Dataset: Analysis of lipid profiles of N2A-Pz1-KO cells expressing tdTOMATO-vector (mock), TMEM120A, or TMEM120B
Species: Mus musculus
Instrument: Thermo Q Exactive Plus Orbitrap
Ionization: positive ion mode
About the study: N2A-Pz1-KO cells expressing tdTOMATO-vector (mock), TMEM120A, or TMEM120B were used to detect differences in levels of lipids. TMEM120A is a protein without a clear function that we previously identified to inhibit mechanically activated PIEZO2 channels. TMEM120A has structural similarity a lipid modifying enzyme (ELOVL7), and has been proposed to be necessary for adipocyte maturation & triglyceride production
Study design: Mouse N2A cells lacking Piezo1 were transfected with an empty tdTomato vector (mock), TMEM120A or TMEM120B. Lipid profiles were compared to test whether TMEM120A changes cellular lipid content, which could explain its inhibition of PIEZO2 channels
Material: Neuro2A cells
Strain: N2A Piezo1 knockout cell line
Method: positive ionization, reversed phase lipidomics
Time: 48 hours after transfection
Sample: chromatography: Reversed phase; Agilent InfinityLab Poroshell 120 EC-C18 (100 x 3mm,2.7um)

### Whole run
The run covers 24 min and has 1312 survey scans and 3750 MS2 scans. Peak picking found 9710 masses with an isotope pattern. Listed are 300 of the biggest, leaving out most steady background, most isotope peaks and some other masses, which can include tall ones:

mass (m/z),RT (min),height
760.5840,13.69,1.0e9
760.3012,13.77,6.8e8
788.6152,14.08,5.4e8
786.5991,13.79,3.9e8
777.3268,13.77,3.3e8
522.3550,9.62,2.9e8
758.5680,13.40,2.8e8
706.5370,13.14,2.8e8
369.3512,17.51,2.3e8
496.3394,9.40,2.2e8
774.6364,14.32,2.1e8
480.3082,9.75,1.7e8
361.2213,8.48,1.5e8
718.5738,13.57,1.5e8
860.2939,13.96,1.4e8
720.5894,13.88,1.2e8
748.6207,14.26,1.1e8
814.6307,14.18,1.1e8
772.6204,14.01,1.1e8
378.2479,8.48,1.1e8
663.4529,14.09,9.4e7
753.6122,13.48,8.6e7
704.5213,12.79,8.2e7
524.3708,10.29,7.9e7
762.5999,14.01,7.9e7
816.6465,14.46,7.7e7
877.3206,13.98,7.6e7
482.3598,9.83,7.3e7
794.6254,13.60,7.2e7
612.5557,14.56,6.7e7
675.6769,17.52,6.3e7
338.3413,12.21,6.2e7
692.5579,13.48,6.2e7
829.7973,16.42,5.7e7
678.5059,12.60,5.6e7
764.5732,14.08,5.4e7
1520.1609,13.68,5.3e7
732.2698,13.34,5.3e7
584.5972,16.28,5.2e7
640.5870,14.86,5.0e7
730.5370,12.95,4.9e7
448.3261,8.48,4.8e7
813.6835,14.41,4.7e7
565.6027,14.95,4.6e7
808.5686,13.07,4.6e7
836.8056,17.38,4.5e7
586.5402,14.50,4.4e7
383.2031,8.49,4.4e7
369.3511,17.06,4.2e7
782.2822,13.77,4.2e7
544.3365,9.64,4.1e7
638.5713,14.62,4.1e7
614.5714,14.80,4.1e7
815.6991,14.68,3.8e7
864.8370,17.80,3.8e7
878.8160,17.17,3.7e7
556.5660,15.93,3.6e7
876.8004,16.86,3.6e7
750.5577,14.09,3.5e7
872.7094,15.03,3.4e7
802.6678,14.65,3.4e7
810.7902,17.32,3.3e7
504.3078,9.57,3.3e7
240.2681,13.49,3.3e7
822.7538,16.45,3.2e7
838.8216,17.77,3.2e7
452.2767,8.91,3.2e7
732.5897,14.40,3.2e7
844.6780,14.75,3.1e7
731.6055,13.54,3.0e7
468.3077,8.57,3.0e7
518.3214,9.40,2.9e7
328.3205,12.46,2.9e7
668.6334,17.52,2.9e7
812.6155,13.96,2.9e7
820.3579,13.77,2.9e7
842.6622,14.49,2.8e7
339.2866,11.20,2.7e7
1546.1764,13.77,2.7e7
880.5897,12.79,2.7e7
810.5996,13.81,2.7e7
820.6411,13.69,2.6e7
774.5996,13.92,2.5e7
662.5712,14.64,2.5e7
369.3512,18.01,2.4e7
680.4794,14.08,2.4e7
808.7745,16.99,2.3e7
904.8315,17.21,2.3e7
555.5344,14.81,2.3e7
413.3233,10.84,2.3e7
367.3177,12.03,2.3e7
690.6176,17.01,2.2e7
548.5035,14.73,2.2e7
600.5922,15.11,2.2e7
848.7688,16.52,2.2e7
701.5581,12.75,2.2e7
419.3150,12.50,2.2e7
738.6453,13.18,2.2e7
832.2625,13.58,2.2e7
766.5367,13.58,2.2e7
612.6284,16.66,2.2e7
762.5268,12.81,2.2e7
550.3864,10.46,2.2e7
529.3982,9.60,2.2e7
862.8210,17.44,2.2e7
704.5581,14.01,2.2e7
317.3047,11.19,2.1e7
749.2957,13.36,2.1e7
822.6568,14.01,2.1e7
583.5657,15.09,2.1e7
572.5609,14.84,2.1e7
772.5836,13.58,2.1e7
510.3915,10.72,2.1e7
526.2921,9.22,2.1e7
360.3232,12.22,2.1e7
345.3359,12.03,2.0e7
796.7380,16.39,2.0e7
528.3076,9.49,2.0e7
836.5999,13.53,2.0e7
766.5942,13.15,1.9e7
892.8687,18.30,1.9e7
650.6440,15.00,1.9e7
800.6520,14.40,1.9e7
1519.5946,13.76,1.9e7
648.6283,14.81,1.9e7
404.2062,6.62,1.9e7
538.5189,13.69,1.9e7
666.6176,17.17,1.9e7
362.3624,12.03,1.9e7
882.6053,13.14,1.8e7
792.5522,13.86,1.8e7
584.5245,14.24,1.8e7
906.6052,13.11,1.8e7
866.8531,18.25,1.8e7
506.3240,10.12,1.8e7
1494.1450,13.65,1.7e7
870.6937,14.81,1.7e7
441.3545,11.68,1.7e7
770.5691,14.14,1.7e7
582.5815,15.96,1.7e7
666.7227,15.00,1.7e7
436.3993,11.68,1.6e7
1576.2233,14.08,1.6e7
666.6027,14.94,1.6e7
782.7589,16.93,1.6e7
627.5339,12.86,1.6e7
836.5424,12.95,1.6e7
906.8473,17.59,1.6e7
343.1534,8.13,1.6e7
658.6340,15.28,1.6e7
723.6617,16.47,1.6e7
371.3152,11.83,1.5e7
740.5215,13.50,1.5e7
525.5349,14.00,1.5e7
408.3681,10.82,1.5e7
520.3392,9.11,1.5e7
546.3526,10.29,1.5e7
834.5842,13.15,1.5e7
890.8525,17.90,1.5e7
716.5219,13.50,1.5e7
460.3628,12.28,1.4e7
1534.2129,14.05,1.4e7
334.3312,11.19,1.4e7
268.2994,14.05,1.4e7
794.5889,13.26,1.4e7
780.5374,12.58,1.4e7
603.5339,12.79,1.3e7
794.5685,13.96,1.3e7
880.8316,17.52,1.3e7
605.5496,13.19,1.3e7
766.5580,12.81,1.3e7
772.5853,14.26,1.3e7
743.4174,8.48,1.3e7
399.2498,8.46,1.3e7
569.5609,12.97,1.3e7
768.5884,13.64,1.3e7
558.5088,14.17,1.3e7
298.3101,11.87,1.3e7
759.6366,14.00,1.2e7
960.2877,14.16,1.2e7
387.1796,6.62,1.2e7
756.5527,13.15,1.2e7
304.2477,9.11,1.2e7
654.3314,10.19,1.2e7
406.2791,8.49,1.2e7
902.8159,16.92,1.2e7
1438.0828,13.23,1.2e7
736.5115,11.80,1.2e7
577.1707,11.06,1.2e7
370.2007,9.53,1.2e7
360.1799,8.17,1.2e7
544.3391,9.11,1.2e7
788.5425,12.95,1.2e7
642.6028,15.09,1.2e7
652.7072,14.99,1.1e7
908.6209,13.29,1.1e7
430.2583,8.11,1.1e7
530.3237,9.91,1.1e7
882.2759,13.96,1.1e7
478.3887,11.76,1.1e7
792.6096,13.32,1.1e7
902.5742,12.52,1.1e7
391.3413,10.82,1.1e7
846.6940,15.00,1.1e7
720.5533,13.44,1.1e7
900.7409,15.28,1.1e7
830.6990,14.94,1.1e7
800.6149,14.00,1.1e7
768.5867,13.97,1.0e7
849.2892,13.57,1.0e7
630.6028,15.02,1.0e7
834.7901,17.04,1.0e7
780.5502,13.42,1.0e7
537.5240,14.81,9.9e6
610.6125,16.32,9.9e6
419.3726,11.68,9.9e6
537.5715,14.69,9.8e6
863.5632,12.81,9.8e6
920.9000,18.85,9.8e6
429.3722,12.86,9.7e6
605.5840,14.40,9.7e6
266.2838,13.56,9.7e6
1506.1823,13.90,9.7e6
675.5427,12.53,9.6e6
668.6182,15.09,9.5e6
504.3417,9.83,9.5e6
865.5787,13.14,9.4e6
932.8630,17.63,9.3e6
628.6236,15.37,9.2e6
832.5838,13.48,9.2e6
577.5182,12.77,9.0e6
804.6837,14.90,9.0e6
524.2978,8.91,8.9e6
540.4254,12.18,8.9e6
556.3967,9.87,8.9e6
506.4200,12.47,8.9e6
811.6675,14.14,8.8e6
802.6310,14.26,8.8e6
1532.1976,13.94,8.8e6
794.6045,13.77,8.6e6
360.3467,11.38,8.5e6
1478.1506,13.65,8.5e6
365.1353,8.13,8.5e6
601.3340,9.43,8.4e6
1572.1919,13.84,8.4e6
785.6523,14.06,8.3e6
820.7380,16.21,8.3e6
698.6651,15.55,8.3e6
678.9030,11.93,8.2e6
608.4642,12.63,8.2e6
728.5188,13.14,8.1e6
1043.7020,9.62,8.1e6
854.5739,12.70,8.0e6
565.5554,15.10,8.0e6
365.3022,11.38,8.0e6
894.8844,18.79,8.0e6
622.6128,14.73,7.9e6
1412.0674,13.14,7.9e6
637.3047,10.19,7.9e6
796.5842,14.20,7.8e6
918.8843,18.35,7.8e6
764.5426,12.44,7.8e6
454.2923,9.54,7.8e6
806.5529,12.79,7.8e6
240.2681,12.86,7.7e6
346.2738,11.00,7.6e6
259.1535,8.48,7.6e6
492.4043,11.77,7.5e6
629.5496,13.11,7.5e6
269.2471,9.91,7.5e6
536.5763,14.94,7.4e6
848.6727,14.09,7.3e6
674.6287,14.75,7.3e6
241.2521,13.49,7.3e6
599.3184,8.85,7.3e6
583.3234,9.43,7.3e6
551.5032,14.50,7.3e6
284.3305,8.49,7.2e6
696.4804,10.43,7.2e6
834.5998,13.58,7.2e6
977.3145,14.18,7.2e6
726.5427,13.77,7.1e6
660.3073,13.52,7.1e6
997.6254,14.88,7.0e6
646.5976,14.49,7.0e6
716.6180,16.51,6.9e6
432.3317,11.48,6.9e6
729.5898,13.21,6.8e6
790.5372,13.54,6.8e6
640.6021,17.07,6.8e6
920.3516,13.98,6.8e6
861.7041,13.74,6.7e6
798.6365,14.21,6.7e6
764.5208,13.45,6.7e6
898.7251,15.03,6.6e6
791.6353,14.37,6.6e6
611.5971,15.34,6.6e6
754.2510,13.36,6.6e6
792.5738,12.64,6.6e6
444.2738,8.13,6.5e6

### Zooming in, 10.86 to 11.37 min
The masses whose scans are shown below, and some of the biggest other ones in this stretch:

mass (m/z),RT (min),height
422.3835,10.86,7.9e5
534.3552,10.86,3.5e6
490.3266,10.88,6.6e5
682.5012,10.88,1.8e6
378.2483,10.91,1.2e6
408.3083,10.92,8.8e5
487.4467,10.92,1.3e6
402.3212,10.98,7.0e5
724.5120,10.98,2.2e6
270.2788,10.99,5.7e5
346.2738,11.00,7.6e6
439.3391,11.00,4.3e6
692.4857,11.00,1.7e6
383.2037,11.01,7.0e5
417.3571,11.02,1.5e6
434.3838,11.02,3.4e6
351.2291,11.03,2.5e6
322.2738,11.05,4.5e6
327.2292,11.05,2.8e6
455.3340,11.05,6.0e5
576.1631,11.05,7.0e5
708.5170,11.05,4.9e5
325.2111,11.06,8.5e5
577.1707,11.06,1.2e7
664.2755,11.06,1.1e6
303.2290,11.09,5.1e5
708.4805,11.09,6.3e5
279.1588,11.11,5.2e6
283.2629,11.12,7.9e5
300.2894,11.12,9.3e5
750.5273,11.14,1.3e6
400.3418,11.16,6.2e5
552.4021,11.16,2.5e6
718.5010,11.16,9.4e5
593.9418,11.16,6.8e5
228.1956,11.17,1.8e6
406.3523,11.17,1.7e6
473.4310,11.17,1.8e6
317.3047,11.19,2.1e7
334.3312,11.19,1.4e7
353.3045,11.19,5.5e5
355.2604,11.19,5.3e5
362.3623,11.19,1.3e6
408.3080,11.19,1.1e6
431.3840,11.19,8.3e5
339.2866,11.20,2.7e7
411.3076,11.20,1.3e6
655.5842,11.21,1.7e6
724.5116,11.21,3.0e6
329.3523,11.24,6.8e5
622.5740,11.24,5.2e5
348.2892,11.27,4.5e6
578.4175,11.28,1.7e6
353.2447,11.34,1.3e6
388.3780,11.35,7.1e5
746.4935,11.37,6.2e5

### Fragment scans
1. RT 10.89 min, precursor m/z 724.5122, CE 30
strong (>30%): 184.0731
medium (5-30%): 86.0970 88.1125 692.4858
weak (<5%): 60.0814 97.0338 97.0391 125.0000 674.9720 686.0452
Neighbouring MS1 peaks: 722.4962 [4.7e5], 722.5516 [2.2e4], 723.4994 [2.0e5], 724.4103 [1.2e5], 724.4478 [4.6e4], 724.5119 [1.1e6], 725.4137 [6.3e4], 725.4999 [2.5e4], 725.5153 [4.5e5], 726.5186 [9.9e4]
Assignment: Ion formula probably C37H75NO10P+. The call may need more than this one scan.
Fragment ions: 692.4858 C36H71NO9P+; 184.0731 C5H15NO4P+

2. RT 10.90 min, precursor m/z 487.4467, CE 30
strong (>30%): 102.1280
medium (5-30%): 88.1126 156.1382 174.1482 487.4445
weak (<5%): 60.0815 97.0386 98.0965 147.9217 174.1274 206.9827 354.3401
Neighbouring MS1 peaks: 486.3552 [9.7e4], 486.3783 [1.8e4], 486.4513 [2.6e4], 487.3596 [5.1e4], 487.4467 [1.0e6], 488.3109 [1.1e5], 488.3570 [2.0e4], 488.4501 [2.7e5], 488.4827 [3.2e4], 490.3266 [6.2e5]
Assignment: Candidate ion formulas, none certain: C28H59N2O4+, score 0.82. Assuming C28H59N2O4+: assigned product ions: 156.1382 C9H18NO+, 102.1280 C6H16N+, 88.1126 C5H14N+.

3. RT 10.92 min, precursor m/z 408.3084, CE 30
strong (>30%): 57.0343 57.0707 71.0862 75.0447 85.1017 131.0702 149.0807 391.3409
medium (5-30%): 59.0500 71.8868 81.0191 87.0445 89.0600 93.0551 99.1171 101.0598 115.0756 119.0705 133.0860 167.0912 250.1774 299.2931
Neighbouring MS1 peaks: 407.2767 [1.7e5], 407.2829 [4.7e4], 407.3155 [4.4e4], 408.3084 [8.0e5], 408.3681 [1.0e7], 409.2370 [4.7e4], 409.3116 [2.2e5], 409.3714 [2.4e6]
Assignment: Low-mass fragments fit 133.0860 C6H13O3+, 131.0702 C6H11O3+, 119.0705 C5H11O3+, 115.0756 C6H11O2+, 101.0598 C5H9O2+, 99.1171 C7H15+, 93.0551 C3H9O3+, 89.0600 C4H9O2+, 87.0445 C4H7O2+, 85.1017 C6H13+, 75.0447 C3H7O2+. Commonly read as 133.0860 (polyethylene glycol unit), though other structures fit. The spectrum may be mixed.

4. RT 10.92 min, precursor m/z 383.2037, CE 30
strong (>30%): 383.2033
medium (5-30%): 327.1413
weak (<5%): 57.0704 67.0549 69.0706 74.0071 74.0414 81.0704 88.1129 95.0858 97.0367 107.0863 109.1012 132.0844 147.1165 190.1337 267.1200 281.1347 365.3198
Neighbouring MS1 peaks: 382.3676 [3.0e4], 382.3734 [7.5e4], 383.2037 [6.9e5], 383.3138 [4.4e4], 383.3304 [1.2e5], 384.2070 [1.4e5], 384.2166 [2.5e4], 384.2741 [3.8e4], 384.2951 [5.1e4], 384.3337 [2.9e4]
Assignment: [M+Na]+ of C18H32O7; best candidate, uncertain: Tributyl citrate, CCCCOC(=O)CC(O)(CC(=O)OCCCC)C(=O)OCCCC.
Possible structures for C18H32O7 [M+Na]+ (probability): Tributyl citrate, CCCCOC(=O)CC(O)(CC(=O)OCCCC)C(=O)OCCCC 0.64; something else 0.36
Fragment ions: 383.2033 C18H32NaO7+ (precursor); 327.1413 C14H24NaO7+; 267.1200 C12H20NaO5+; 147.1165 C11H15+; 109.1012 C8H13+; 107.0863 C8H11+; 95.0858 C7H11+; 81.0704 C6H9+; 69.0706 C5H9+; 67.0549 C5H7+; 57.0704 C4H9+

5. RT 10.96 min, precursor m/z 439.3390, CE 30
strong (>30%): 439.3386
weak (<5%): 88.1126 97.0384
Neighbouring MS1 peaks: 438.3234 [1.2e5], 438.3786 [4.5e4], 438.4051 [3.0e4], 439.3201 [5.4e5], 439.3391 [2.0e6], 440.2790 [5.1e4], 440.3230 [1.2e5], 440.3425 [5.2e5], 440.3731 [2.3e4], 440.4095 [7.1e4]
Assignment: Composition C24H48NaO5+; not identified further. This ion alone may not settle the call.

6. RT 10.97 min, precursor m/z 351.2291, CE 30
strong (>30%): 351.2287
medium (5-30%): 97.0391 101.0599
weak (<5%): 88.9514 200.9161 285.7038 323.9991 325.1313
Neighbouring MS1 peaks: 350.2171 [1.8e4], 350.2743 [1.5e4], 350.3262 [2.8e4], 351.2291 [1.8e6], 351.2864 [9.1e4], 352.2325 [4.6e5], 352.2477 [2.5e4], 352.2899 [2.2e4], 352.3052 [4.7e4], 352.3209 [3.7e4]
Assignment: Ion formula probably C22H32NaO2+. This ion alone may not settle the call.

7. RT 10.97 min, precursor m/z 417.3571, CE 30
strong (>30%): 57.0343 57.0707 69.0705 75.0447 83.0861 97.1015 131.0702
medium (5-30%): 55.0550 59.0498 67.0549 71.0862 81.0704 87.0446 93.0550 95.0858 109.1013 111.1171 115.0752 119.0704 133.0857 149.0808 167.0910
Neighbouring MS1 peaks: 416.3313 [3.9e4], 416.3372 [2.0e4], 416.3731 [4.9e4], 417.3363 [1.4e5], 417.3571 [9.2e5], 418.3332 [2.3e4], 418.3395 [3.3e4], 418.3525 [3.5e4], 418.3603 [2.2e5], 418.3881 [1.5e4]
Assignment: Appears at about the same time as scan 5, and together they fit one molecule, C24H48O5, as [M+Na]+ there and [M+H]+ here. That would make the ion C24H49O5+.
Possible structures for C24H48O5 [M+H]+ (probability): CCCCCCCCC=CCCCCCCCCOCC(O)COCC(O)CO 0.44; CCCCCCCCC=CCCCCCCCCOC(CO)COCC(O)CO 0.12; something else 0.44
Fragment ions: 167.0910 C6H15O5+; 149.0808 C6H13O4+; 131.0702 C6H11O3+; 119.0704 C5H11O3+; 115.0752 C6H11O2+; 111.1171 C8H15+; 109.1013 C8H13+; 97.1015 C7H13+; 95.0858 C7H11+; 93.0550 C3H9O3+; 87.0446 C4H7O2+; 83.0861 C6H11+; 81.0704 C6H9+; 75.0447 C3H7O2+; 71.0862 C5H11+; 69.0705 C5H9+; 67.0549 C5H7+; 59.0498 C3H7O+; 57.0707 C4H9+; 57.0343 C3H5O+; 55.0550 C4H7+

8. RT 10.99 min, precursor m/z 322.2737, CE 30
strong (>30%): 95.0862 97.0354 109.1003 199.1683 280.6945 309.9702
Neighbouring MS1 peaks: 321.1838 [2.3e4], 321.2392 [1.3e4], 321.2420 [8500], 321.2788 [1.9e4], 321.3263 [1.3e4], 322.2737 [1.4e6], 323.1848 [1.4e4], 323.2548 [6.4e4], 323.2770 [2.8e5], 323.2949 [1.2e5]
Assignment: Ion formula probably C20H36NO2+.

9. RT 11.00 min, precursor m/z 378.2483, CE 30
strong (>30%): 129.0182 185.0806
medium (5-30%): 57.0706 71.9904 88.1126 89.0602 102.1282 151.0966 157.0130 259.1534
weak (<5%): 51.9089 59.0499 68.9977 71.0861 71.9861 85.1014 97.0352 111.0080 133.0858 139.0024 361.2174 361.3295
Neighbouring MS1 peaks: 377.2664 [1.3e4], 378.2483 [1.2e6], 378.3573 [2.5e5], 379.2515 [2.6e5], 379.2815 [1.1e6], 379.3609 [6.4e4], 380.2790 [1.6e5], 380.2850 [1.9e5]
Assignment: [M+NH4]+ of C18H32O7; probably Tributyl citrate, CCCCOC(=O)CC(O)(CC(=O)OCCCC)C(=O)OCCCC or a near isomer.
Possible structures for C18H32O7 [M+NH4]+ (probability): Tributyl citrate, CCCCOC(=O)CC(O)(CC(=O)OCCCC)C(=O)OCCCC 0.39; tris(2-methylpropyl) 2-hydroxypropane-1,2,3-tricarboxylate, CC(C)COC(=O)CC(O)(CC(=O)OCC(C)C)C(=O)OCC(C)C 0.04; something else 0.57
Fragment ions: 185.0806 C9H13O4+; 157.0130 C6H5O5+; 151.0966 C6H15O4+; 129.0182 C5H5O4+; 89.0602 C4H9O2+; 57.0706 C4H9+

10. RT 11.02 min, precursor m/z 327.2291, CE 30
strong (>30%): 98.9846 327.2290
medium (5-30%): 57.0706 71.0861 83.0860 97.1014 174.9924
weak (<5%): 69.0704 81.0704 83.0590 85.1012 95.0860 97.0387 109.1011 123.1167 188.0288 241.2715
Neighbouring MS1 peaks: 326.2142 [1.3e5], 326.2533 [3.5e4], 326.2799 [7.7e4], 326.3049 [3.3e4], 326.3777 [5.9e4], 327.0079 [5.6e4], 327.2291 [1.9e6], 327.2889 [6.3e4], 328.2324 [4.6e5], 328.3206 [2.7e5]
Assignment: Ion formula probably C20H32NaO2+. This ion alone may not settle the call.
Fragment ions: 327.2290 C20H32NaO2+ (precursor); 123.1167 C9H15+; 109.1011 C8H13+; 97.1014 C7H13+; 95.0860 C7H11+; 85.1012 C6H13+; 83.0860 C6H11+; 81.0704 C6H9+; 71.0861 C5H11+; 69.0704 C5H9+; 57.0706 C4H9+

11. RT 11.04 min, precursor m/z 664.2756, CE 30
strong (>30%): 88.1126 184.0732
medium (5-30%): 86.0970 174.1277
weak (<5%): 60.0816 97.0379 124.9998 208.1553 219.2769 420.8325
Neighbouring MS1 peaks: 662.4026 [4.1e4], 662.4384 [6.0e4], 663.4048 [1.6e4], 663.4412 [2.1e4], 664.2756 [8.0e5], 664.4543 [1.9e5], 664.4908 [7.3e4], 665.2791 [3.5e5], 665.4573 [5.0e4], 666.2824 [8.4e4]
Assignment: Low-mass fragments fit 174.1277 C12H16N+, 88.1126 C5H14N+, 86.0970 C5H12N+.

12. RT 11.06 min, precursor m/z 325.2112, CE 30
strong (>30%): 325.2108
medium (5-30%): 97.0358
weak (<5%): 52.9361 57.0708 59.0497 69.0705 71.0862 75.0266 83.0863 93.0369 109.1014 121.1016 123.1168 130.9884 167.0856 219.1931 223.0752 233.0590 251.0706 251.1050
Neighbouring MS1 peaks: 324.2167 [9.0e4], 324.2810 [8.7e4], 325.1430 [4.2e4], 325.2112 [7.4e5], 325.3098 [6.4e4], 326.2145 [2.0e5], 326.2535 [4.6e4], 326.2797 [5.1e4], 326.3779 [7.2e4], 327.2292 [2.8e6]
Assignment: Low-mass fragments fit 123.1168 C9H15+, 121.1016 C9H13+, 109.1014 C8H13+, 71.0862 C5H11+, 69.0705 C5H9+, 59.0497 C3H7O+.

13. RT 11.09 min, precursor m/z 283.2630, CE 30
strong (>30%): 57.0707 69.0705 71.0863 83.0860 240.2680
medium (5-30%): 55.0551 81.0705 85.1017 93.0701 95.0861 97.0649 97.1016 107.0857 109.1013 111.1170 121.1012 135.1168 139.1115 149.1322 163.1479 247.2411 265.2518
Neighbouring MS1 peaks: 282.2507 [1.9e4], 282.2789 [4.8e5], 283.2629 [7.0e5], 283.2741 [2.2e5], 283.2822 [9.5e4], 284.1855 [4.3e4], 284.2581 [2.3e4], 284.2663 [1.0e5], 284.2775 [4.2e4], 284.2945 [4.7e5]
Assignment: Composition C18H35O2+; not identified further.
Fragment ions: 149.1322 C11H17+; 139.1115 C9H15O+; 135.1168 C10H15+; 121.1012 C9H13+; 111.1170 C8H15+; 109.1013 C8H13+; 107.0857 C8H11+; 97.1016 C7H13+; 97.0649 C6H9O+; 95.0861 C7H11+; 93.0701 C7H9+; 85.1017 C6H13+; 83.0860 C6H11+; 81.0705 C6H9+; 71.0863 C5H11+; 69.0705 C5H9+; 57.0707 C4H9+; 55.0551 C4H7+

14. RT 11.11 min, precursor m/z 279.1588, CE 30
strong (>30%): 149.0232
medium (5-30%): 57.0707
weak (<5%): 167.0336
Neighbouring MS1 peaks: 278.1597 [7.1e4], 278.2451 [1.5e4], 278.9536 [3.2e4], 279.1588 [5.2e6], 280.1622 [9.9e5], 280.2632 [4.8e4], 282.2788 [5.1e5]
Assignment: Likely formula C16H22O4 ([M+H]+, ion C16H23O4+).
Fragment ions: 149.0232 C8H5O3+; 57.0707 C4H9+

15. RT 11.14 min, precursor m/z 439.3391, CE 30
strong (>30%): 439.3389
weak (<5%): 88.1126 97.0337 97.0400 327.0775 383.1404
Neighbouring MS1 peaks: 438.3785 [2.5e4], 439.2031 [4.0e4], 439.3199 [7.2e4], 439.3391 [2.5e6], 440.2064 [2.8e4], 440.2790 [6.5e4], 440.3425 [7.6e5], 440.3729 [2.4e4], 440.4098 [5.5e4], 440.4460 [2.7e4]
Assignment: Comes out with scan 7, and the two masses fit one molecule, C24H48O5, as [M+H]+ there and [M+Na]+ here. The ion is then C24H48NaO5+.

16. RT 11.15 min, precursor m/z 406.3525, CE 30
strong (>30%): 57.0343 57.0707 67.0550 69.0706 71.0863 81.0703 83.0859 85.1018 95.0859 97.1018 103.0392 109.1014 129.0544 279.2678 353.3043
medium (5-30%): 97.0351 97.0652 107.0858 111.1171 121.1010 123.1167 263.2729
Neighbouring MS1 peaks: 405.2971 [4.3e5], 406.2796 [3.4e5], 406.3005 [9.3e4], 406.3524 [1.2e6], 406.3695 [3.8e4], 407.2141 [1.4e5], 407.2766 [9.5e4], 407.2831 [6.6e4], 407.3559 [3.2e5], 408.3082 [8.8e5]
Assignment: Low-mass fragments fit 123.1167 C9H15+, 121.1010 C9H13+, 111.1171 C8H15+, 109.1014 C8H13+, 107.0858 C8H11+, 103.0392 C4H7O3+, 97.1018 C7H13+, 97.0652 C6H9O+, 95.0859 C7H11+, 85.1018 C6H13+, 83.0859 C6H11+, 81.0703 C6H9+.

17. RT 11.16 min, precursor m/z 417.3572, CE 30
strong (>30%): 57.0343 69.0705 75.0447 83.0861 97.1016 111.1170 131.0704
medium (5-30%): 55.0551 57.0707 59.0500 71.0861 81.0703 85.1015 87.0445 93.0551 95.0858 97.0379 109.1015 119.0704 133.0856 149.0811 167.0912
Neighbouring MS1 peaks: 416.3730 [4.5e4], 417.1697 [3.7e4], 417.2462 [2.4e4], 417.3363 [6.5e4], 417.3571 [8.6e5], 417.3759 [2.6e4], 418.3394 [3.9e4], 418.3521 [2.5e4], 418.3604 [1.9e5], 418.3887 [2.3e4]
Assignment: Appears at about the same time as scan 5, and the two masses fit one molecule, C24H48O5, as [M+Na]+ there and [M+H]+ here. So this ion is probably C24H49O5+.
Possible structures for C24H48O5 [M+H]+ (probability): CCCCCCCCC=CCCCCCCCCOCC(O)COCC(O)CO 0.44; CCCCCCCCC=CCCCCCCCCOC(CO)COCC(O)CO 0.12; something else 0.44
Fragment ions: 167.0912 C6H15O5+; 149.0811 C6H13O4+; 131.0704 C6H11O3+; 119.0704 C5H11O3+; 111.1170 C8H15+; 109.1015 C8H13+; 97.1016 C7H13+; 95.0858 C7H11+; 93.0551 C3H9O3+; 87.0445 C4H7O2+; 85.1015 C6H13+; 83.0861 C6H11+; 81.0703 C6H9+; 75.0447 C3H7O2+; 71.0861 C5H11+; 69.0705 C5H9+; 59.0500 C3H7O+; 57.0707 C4H9+; 57.0343 C3H5O+; 55.0551 C4H7+

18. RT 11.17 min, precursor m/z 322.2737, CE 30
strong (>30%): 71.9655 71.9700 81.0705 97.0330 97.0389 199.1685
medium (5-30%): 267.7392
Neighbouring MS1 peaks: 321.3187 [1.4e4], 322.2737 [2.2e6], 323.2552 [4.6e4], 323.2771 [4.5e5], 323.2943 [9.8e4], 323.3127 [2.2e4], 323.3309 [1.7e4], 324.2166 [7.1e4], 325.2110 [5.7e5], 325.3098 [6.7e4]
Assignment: Ion formula probably C20H36NO2+. Much of the strong signal is not assigned to this ion.

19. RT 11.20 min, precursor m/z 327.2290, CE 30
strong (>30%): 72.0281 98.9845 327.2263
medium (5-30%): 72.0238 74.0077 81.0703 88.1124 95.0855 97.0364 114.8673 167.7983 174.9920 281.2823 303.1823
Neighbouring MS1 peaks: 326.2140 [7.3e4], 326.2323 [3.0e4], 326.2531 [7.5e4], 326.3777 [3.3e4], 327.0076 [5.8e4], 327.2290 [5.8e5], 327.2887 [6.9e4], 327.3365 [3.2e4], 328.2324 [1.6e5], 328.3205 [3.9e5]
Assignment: Low-mass fragments fit 95.0855 C7H11+, 88.1124 C5H14N+, 81.0703 C6H9+.

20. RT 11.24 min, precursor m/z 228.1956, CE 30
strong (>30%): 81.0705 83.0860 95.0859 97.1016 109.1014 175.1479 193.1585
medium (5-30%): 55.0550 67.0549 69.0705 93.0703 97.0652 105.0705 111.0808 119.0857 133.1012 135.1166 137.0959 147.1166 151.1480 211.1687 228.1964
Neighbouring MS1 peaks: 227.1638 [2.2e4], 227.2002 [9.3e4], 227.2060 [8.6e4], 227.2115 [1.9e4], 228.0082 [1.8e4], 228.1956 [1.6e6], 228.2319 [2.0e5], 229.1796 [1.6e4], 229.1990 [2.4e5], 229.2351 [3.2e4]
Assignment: Composition C13H26NO2+; not identified further.
Fragment ions: 228.1964 C13H26NO2+ (precursor); 193.1585 C13H21O+; 175.1479 C13H19+; 151.1480 C11H19+; 147.1166 C11H15+; 135.1166 C10H15+; 133.1012 C10H13+; 119.0857 C9H11+; 111.0808 C7H11O+; 109.1014 C8H13+; 105.0705 C8H9+; 97.1016 C7H13+; 97.0652 C6H9O+; 95.0859 C7H11+; 93.0703 C7H9+; 83.0860 C6H11+; 81.0705 C6H9+; 69.0705 C5H9+; 67.0549 C5H7+; 55.0550 C4H7+

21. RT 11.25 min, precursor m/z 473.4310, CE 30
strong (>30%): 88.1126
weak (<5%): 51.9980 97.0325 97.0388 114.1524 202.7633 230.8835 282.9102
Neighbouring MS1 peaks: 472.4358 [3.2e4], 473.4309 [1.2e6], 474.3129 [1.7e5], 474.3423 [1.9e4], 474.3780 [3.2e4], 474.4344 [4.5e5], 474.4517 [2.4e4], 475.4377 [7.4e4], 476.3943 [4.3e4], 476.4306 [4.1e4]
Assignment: Low-mass fragments fit 88.1126 C5H14N+. Candidate ion formulas, none certain: C27H57N2O4+, score 0.40.

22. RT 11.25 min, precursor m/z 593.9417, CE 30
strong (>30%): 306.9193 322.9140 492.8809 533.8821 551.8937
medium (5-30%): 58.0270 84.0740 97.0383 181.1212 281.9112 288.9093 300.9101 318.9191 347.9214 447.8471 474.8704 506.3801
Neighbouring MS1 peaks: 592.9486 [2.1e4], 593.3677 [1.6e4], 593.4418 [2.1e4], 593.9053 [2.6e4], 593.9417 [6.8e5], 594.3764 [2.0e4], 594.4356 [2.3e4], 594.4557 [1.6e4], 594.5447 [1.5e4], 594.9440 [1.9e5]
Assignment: Reads as inorganic or metal-containing ion.

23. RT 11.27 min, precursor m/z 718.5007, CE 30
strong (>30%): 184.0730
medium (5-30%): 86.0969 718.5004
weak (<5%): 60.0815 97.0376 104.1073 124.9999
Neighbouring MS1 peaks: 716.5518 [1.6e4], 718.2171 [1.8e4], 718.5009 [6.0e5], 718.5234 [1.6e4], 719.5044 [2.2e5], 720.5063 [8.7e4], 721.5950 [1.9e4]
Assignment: Candidate ion formulas, none certain: C38H73NO9P+, score 0.79. The first would be C38H72NO9P as [M+H]+. Assuming C38H73NO9P+: peaks explained: 184.0730 C5H15NO4P+, 86.0969 C5H12N+.

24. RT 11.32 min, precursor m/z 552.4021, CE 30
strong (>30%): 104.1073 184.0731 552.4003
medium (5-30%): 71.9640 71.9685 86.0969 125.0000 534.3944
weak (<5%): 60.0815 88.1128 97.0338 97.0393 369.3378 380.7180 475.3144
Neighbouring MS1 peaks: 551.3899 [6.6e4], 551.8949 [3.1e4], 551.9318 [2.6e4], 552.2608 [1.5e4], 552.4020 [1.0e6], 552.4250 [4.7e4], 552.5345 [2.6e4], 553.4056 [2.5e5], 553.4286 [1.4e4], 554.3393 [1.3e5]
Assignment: lysophosphatidylcholine; LPC 20:0; C28H58NO7P; [M+H]+. The spectrum gives chain length, not branching or attachment site.
Fragment ions: 552.4003 C28H59NO7P+ (precursor); 534.3944 C28H57NO6P+; 184.0731 C5H15NO4P+; 125.0000 C2H6O4P+; 104.1073 C5H14NO+; 86.0969 C5H12N+

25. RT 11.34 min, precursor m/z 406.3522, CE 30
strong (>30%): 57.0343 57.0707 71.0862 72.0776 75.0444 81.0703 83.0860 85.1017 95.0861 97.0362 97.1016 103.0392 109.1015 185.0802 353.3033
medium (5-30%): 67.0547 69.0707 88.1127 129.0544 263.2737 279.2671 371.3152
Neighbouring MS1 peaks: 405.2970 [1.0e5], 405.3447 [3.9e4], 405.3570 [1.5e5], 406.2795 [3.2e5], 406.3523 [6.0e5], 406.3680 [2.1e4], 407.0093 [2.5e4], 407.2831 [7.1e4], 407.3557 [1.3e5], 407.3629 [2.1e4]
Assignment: Low-mass fragments fit 109.1015 C8H13+, 103.0392 C4H7O3+, 97.1016 C7H13+, 95.0861 C7H11+, 88.1127 C5H14N+, 85.1017 C6H13+, 83.0860 C6H11+, 81.0703 C6H9+, 75.0444 C3H7O2+, 67.0547 C5H7+.

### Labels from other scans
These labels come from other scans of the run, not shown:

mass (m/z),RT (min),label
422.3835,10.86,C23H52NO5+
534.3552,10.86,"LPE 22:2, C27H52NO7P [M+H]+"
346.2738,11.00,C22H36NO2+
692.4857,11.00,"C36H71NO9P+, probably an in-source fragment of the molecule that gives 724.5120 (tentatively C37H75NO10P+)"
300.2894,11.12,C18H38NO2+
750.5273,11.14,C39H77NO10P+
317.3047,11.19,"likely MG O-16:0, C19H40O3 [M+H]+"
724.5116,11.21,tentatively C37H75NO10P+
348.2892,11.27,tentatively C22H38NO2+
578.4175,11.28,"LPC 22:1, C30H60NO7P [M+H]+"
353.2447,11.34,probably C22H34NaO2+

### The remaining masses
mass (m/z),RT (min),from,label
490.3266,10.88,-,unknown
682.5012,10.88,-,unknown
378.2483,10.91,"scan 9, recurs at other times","likely Tributyl citrate or an isomer, C18H32O7 [M+NH4]+, usually a lab contaminant (perhaps background, or a peak's tail)"
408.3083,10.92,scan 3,unknown
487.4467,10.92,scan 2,unknown
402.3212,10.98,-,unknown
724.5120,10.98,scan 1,tentatively C37H75NO10P+
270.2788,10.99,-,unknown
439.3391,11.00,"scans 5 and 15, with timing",probably [M+Na]+ of the molecule that gives 417.3571 (C24H48O5)
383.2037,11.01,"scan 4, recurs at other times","tentatively Tributyl citrate, C18H32O7 [M+Na]+, usually a lab contaminant (perhaps background, or a peak's tail)"
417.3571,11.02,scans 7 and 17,probably C24H48O5 [M+H]+
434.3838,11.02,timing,probably [M+NH4]+ of the molecule that gives 417.3571 (C24H48O5)
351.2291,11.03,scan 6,tentatively C22H32NaO2+
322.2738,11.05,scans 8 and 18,tentatively C20H36NO2+
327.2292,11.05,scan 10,tentatively C20H32NaO2+
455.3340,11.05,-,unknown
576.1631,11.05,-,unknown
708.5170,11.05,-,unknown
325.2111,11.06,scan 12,unknown
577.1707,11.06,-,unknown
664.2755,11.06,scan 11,unknown
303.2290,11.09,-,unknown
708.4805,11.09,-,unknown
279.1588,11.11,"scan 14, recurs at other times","probably C16H22O4 [M+H]+ (perhaps background, or a peak's tail)"
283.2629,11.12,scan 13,C18H35O2+
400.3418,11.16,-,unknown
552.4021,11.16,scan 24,"LPC 20:0, C28H58NO7P [M+H]+"
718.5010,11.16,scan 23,unknown
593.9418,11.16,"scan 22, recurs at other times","probably an inorganic or metal-containing ion (perhaps background, or a peak's tail)"
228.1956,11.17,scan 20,C13H26NO2+
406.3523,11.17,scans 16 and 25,unknown
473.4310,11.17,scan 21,unknown
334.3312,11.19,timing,probably [M+NH4]+ of the molecule that gives 317.3047 (likely MG O-16:0)
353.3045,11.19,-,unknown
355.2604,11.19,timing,probably [M+K]+ of the molecule that gives 317.3047 (likely MG O-16:0)
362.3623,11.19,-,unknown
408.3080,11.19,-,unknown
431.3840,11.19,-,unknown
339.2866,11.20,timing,probably [M+Na]+ of the molecule that gives 317.3047 (likely MG O-16:0)
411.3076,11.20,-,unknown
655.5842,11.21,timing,probably [2M+Na]+ of the molecule that gives 317.3047 (likely MG O-16:0)
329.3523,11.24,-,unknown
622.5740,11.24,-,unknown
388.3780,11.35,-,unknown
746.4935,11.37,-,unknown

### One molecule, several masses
- At 11.02 min, 3 masses probably come from one molecule, C24H48O5: 417.3571 [M+H]+, 439.3391 [M+Na]+ and 434.3838 [M+NH4]+.
- At 11.19 min, 5 masses probably come from one molecule, likely MG O-16:0 (C19H40O3): 317.3047 [M+H]+, 339.2866 [M+Na]+, 334.3312 [M+NH4]+, 355.2604 [M+K]+ and 655.5842 [2M+Na]+.